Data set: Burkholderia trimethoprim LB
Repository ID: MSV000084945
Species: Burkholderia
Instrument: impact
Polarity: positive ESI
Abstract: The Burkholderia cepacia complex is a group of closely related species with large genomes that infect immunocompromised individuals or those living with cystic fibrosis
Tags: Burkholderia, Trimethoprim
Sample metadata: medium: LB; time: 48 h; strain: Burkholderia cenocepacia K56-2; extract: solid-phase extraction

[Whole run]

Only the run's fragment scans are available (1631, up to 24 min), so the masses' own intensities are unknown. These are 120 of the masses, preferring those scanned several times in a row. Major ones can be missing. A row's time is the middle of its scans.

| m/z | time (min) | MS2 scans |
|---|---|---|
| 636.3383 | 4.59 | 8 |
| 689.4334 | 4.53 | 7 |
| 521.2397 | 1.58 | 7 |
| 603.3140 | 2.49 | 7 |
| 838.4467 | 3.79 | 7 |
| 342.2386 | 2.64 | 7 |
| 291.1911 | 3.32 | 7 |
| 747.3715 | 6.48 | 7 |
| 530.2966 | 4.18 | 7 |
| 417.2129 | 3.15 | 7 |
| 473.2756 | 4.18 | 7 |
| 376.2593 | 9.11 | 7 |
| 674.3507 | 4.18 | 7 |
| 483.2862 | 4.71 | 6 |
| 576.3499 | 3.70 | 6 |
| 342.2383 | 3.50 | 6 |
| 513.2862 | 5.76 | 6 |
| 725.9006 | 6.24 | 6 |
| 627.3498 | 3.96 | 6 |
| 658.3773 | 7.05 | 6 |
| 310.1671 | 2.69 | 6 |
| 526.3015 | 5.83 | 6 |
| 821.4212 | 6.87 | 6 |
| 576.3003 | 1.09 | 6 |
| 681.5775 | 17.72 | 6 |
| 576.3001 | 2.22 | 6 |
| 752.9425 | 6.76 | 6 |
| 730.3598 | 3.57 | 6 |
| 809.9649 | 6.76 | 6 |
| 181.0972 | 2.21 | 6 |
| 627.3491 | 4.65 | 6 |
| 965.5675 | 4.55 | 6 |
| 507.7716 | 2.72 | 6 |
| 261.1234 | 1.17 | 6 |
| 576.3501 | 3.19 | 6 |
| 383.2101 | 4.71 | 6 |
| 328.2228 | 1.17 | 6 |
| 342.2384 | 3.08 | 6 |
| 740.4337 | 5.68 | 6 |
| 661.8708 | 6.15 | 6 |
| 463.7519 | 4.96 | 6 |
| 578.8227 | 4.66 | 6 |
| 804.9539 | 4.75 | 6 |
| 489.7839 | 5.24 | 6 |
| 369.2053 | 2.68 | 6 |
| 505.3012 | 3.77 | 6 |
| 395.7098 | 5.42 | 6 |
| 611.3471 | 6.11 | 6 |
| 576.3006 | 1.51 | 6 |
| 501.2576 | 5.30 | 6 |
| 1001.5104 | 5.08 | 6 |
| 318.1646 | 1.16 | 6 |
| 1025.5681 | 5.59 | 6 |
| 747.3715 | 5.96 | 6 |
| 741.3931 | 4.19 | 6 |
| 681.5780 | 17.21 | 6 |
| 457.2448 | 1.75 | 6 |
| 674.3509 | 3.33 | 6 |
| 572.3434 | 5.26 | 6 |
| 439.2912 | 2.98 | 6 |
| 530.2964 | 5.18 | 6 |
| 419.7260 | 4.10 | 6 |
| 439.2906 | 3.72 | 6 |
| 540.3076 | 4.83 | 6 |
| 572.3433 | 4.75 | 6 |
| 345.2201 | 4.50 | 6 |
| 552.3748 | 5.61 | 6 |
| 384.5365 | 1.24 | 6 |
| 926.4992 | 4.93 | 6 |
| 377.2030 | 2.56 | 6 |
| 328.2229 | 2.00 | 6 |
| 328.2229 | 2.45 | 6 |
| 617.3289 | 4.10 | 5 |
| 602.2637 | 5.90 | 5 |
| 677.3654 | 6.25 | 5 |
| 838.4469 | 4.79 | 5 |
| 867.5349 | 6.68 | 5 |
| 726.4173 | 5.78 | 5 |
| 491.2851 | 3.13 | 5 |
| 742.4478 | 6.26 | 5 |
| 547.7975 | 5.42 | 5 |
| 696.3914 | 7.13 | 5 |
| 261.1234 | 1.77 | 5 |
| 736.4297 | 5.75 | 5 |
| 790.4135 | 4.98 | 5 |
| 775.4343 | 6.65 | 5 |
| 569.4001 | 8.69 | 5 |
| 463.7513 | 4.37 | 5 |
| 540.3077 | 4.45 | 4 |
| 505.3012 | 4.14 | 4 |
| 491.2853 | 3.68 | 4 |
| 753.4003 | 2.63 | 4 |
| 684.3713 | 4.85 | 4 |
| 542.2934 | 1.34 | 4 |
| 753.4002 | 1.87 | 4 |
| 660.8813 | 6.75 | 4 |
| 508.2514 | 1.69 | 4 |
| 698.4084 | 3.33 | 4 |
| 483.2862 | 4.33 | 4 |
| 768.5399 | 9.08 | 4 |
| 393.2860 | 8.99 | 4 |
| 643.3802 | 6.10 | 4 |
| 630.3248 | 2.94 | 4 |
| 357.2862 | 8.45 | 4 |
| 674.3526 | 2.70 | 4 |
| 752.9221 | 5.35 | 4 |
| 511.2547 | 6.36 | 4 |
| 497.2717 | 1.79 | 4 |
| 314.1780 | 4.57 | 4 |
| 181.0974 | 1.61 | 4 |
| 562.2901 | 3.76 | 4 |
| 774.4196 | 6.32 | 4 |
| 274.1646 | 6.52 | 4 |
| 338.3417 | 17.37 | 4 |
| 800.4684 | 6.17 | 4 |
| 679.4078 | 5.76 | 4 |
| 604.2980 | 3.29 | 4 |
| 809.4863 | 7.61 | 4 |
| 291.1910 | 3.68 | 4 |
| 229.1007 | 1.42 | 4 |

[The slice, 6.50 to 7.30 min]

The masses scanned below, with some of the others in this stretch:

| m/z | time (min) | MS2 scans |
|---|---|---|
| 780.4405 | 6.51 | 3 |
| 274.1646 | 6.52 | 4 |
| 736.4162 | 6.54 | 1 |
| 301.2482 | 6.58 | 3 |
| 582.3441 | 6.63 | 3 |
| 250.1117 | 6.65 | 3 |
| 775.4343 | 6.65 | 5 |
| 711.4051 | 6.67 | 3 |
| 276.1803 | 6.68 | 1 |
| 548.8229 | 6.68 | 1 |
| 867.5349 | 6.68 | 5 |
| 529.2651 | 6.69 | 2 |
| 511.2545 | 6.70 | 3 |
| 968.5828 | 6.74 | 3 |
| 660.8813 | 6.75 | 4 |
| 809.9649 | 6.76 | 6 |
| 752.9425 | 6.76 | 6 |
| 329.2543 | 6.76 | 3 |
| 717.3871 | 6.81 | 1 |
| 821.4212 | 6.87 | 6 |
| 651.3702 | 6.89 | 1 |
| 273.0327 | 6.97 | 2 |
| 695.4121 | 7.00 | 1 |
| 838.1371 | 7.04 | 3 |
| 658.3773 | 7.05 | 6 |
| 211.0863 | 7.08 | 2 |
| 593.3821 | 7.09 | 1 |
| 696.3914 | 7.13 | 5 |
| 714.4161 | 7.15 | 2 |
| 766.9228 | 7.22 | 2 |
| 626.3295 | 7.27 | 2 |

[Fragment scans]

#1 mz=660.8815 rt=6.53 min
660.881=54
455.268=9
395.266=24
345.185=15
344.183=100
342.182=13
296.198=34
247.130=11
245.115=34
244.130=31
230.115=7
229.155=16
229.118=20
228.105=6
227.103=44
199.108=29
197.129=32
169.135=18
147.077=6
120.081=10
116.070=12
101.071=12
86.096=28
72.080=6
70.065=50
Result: Small ions: 116.070 C5H10NO2+, 101.071 C4H9N2O+, 86.096 C5H12N+, 72.080 C4H10N+, 70.065 C4H8N+.

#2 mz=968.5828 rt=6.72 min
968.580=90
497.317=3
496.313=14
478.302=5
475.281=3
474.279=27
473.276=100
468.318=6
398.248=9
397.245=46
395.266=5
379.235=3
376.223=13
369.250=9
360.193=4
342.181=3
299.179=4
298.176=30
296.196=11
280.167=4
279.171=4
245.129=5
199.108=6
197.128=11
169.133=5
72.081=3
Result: [M+H]+ of C49H77N9O11; a weak lead is CC(C)CC(NC(=O)C(Cc1ccccc1)NC(=O)C1CCCN1C(=O)C1CCCN1C(=O)C(NC(=O)C(NC(=O)C(NC(=O)C1CCCN1C(=O)C(N)C(C)O)C(C)C)C(C)C)C(C)C)C(=O)O or something close to it. Class: Polypeptides.
Ranked candidates for C49H77N9O11 [M+H]+:
- CC(C)CC(NC(=O)C(Cc1ccccc1)NC(=O)C1CCCN1C(=O)C1CCCN1C(=O)C(NC(=O)C(NC(=O)C(NC(=O)C1CCCN1C(=O)C(N)C(C)O)C(C)C)C(C)C)C(C)C)C(=O)O, p=38%
- other, p=62%
Annotated peaks:
- m/z 169.133 C9H17N2O+
- m/z 197.128 C10H17N2O2+
- m/z 199.108 C9H15N2O3+
- m/z 245.129 C14H17N2O2+
- m/z 279.171 C15H23N2O3+
- m/z 296.196 C15H26N3O3+
- m/z 968.580 C49H78N9O11+ (precursor)

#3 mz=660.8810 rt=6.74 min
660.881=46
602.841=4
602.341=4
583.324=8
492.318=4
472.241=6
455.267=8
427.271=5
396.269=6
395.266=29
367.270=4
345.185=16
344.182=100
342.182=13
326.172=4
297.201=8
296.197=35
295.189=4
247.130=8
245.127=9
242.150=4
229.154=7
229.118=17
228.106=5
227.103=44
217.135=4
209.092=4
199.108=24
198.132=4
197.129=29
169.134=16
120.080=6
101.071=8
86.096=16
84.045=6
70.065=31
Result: Small ions: 169.134 C9H17N2O+, 101.071 C4H9N2O+, 86.096 C5H12N+, 84.045 C4H6NO+, 70.065 C4H8N+.

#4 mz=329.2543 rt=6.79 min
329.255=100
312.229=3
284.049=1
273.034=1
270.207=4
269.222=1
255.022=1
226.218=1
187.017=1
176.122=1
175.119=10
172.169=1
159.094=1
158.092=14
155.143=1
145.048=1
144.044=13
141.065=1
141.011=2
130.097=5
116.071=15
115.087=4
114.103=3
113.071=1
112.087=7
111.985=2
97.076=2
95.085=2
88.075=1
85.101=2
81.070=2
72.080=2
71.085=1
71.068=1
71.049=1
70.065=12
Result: [M+H]+ of C16H32N4O3; a weak lead is C10:0 N-Acyl Arginine, CCCCCCCCCC(=O)NC(CCCNC(=N)N)C(=O)O or something close to it. The candidate was generated in silico. Class: Carboxylic acids and derivatives.
Annotated peaks:
- m/z 70.065 C4H8N+
- m/z 71.049 C4H7O+
- m/z 71.085 C5H11+
- m/z 72.080 C4H10N+
- m/z 81.070 C6H9+
- m/z 85.101 C6H13+
- m/z 88.075 C4H10NO+
- m/z 95.085 C7H11+
- m/z 97.076 C5H9N2+
- m/z 112.087 C5H10N3+
- m/z 113.071 C5H9N2O+
- m/z 114.103 C5H12N3+
- m/z 115.087 C5H11N2O+
- m/z 116.071 C5H10NO2+
- m/z 130.097 C5H12N3O+
- m/z 141.065 C6H9N2O2+
- m/z 144.044 C9H6NO+
- m/z 155.143 C10H19O+
- m/z 158.092 C6H12N3O2+
- m/z 172.169 C10H22NO+
- m/z 175.119 C6H15N4O2+
- m/z 269.222 C15H29N2O2+ (loss of CH4N2O)
- m/z 270.207 C15H28NO3+ (loss of CH5N3)
- m/z 329.255 C16H33N4O3+ (precursor)

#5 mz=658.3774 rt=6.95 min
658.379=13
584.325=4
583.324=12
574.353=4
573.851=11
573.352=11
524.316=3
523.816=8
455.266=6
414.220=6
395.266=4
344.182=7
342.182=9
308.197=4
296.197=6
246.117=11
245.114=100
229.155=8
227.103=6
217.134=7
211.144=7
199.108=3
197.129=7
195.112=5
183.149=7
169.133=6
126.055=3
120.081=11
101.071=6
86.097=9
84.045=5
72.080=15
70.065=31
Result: Small ions: 169.133 C9H17N2O+, 101.071 C4H9N2O+, 86.097 C5H12N+, 84.045 C4H6NO+, 72.080 C4H10N+, 70.065 C4H8N+.

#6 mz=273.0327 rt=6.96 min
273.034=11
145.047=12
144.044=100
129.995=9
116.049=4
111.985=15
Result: [M+H]+ of C13H8N2O3S, probably Indolokine A5, O=C(O)c1csc(C(=O)c2c[nH]c3ccccc23)n1. Class: Indoles and derivatives.
Ranked candidates for C13H8N2O3S [M+H]+:
- Indolokine A5, O=C(O)c1csc(C(=O)c2c[nH]c3ccccc23)n1, p=74%
- 1H-indole-3-carbonyl 1,3-thiazole-4-carboxylate, O=C(OC(=O)c1c[nH]c2ccccc12)c1cscn1, p=3%
- other, p=23%
Annotated peaks:
- m/z 111.985 C4H2NOS+
- m/z 116.049 C8H6N+ (piece *c1c[nH]c2ccccc12)
- m/z 129.995 C4H4NO2S+ (piece *c1nc(C(=O)O)cs1)
- m/z 144.044 C9H6NO+ (piece *C(=O)c1c[nH]c2ccccc12)
- m/z 273.034 C13H9N2O3S+ (precursor)

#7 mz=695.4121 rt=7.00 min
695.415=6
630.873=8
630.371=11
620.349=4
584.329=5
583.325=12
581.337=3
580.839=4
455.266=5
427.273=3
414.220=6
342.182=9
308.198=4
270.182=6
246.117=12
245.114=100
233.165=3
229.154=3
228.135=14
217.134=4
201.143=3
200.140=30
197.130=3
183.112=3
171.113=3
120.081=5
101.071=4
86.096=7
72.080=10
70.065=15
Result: Small ions: 86.096 C5H12N+, 72.080 C4H10N+, 70.065 C4H8N+.

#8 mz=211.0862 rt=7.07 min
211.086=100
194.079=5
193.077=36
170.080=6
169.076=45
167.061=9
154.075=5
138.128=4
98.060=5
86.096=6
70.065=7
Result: Ion formula probably C13H11N2O+. The call may need more than this one scan.

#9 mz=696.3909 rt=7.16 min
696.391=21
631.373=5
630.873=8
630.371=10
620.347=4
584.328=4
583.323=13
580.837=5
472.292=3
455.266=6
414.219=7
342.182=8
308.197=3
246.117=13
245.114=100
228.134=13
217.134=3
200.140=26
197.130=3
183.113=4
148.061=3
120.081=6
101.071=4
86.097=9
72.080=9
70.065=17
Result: Small ions: 86.097 C5H12N+, 72.080 C4H10N+, 70.065 C4H8N+.

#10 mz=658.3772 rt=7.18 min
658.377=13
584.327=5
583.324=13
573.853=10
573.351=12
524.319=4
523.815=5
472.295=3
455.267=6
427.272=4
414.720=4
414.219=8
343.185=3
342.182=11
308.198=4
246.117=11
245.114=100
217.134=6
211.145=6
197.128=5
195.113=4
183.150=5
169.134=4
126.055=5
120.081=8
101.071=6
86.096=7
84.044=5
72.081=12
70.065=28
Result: Small ions: 101.071 C4H9N2O+, 86.096 C5H12N+, 72.081 C4H10N+, 70.065 C4H8N+.

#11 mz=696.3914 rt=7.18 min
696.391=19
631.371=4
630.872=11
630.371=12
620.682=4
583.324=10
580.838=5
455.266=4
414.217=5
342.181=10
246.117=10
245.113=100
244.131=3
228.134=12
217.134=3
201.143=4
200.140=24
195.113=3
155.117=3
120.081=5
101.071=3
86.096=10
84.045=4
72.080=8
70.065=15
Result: Small ions: 86.096 C5H12N+, 72.080 C4H10N+, 70.065 C4H8N+.

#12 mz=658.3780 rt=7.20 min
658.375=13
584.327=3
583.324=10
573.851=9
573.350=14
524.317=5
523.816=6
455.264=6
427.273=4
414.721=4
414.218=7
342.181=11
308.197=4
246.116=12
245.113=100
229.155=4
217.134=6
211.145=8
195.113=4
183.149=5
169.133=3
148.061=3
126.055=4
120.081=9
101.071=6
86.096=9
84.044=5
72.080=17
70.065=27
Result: Small ions: 101.071 C4H9N2O+, 86.096 C5H12N+, 72.080 C4H10N+, 70.065 C4H8N+.

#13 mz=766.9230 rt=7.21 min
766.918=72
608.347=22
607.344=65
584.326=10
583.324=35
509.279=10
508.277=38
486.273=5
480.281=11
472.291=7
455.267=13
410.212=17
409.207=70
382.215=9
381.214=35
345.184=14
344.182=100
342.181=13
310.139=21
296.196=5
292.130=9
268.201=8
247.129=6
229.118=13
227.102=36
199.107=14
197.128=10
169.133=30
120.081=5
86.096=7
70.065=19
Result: Small ions: 169.133 C9H17N2O+, 86.096 C5H12N+, 70.065 C4H8N+.

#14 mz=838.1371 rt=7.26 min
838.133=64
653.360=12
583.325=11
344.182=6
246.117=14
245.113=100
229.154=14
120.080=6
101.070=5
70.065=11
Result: Small ions: 101.070 C4H9N2O+, 70.065 C4H8N+.

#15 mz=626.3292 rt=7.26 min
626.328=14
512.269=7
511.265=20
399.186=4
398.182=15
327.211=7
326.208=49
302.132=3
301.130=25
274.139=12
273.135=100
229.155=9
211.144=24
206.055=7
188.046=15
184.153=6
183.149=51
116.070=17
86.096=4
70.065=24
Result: Likely formula C31H43N7O7 ([M+H]+, ion C31H44N7O7+).
Annotated peaks:
- m/z 70.065 C4H8N+
- m/z 86.096 C5H12N+
- m/z 116.070 C5H10NO2+
- m/z 188.046 C9H6N3O2+
- m/z 206.055 C9H8N3O3+
- m/z 211.144 C11H19N2O2+
- m/z 273.135 C14H17N4O2+
- m/z 301.130 C15H17N4O3+
- m/z 398.182 C20H24N5O4+
- m/z 511.265 C26H35N6O5+
- m/z 626.328 C31H44N7O7+ (precursor)

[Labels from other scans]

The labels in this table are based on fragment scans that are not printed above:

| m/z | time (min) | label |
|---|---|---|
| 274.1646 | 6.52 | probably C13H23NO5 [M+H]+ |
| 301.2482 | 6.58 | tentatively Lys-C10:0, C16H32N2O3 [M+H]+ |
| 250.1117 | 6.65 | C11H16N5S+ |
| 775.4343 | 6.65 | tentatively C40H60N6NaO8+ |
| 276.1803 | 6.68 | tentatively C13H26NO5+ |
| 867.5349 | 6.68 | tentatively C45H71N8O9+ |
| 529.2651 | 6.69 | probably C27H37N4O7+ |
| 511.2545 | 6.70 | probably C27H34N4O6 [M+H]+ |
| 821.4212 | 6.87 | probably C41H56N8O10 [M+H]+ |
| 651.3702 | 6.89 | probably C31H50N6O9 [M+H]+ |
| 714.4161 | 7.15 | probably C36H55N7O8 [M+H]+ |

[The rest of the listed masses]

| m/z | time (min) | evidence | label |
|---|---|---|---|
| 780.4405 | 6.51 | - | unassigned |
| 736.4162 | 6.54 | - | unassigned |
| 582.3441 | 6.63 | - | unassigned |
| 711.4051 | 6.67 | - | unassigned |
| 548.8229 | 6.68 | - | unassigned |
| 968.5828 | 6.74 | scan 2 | tentatively CC(C)CC(NC(=O)C(Cc1ccccc1)NC(=O)C1CCCN1C(=O)C1CCCN1C(=O)C(NC(=O)C(NC(=O)C(NC(=O)C1CCCN1C(=O)C(N)C(C)O)C(C)C)C(C)C)C(C)C)C(=O)O or an isomer, C49H77N9O11 [M+H]+ |
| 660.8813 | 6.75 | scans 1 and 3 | unassigned |
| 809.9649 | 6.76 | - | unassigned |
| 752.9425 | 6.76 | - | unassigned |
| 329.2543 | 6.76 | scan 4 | tentatively C10:0 N-Acyl Arginine or an isomer, C16H32N4O3 [M+H]+ |
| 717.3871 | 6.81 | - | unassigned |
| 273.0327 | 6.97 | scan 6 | likely Indolokine A5, C13H8N2O3S [M+H]+ |
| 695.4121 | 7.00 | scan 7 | unassigned |
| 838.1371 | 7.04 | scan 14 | unassigned |
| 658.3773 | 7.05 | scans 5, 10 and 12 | unassigned |
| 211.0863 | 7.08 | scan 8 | tentatively C13H11N2O+ |
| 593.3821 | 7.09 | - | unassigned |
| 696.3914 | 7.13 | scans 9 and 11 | unassigned |
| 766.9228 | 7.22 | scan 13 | unassigned |
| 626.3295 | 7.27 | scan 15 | probably C31H43N7O7 [M+H]+ |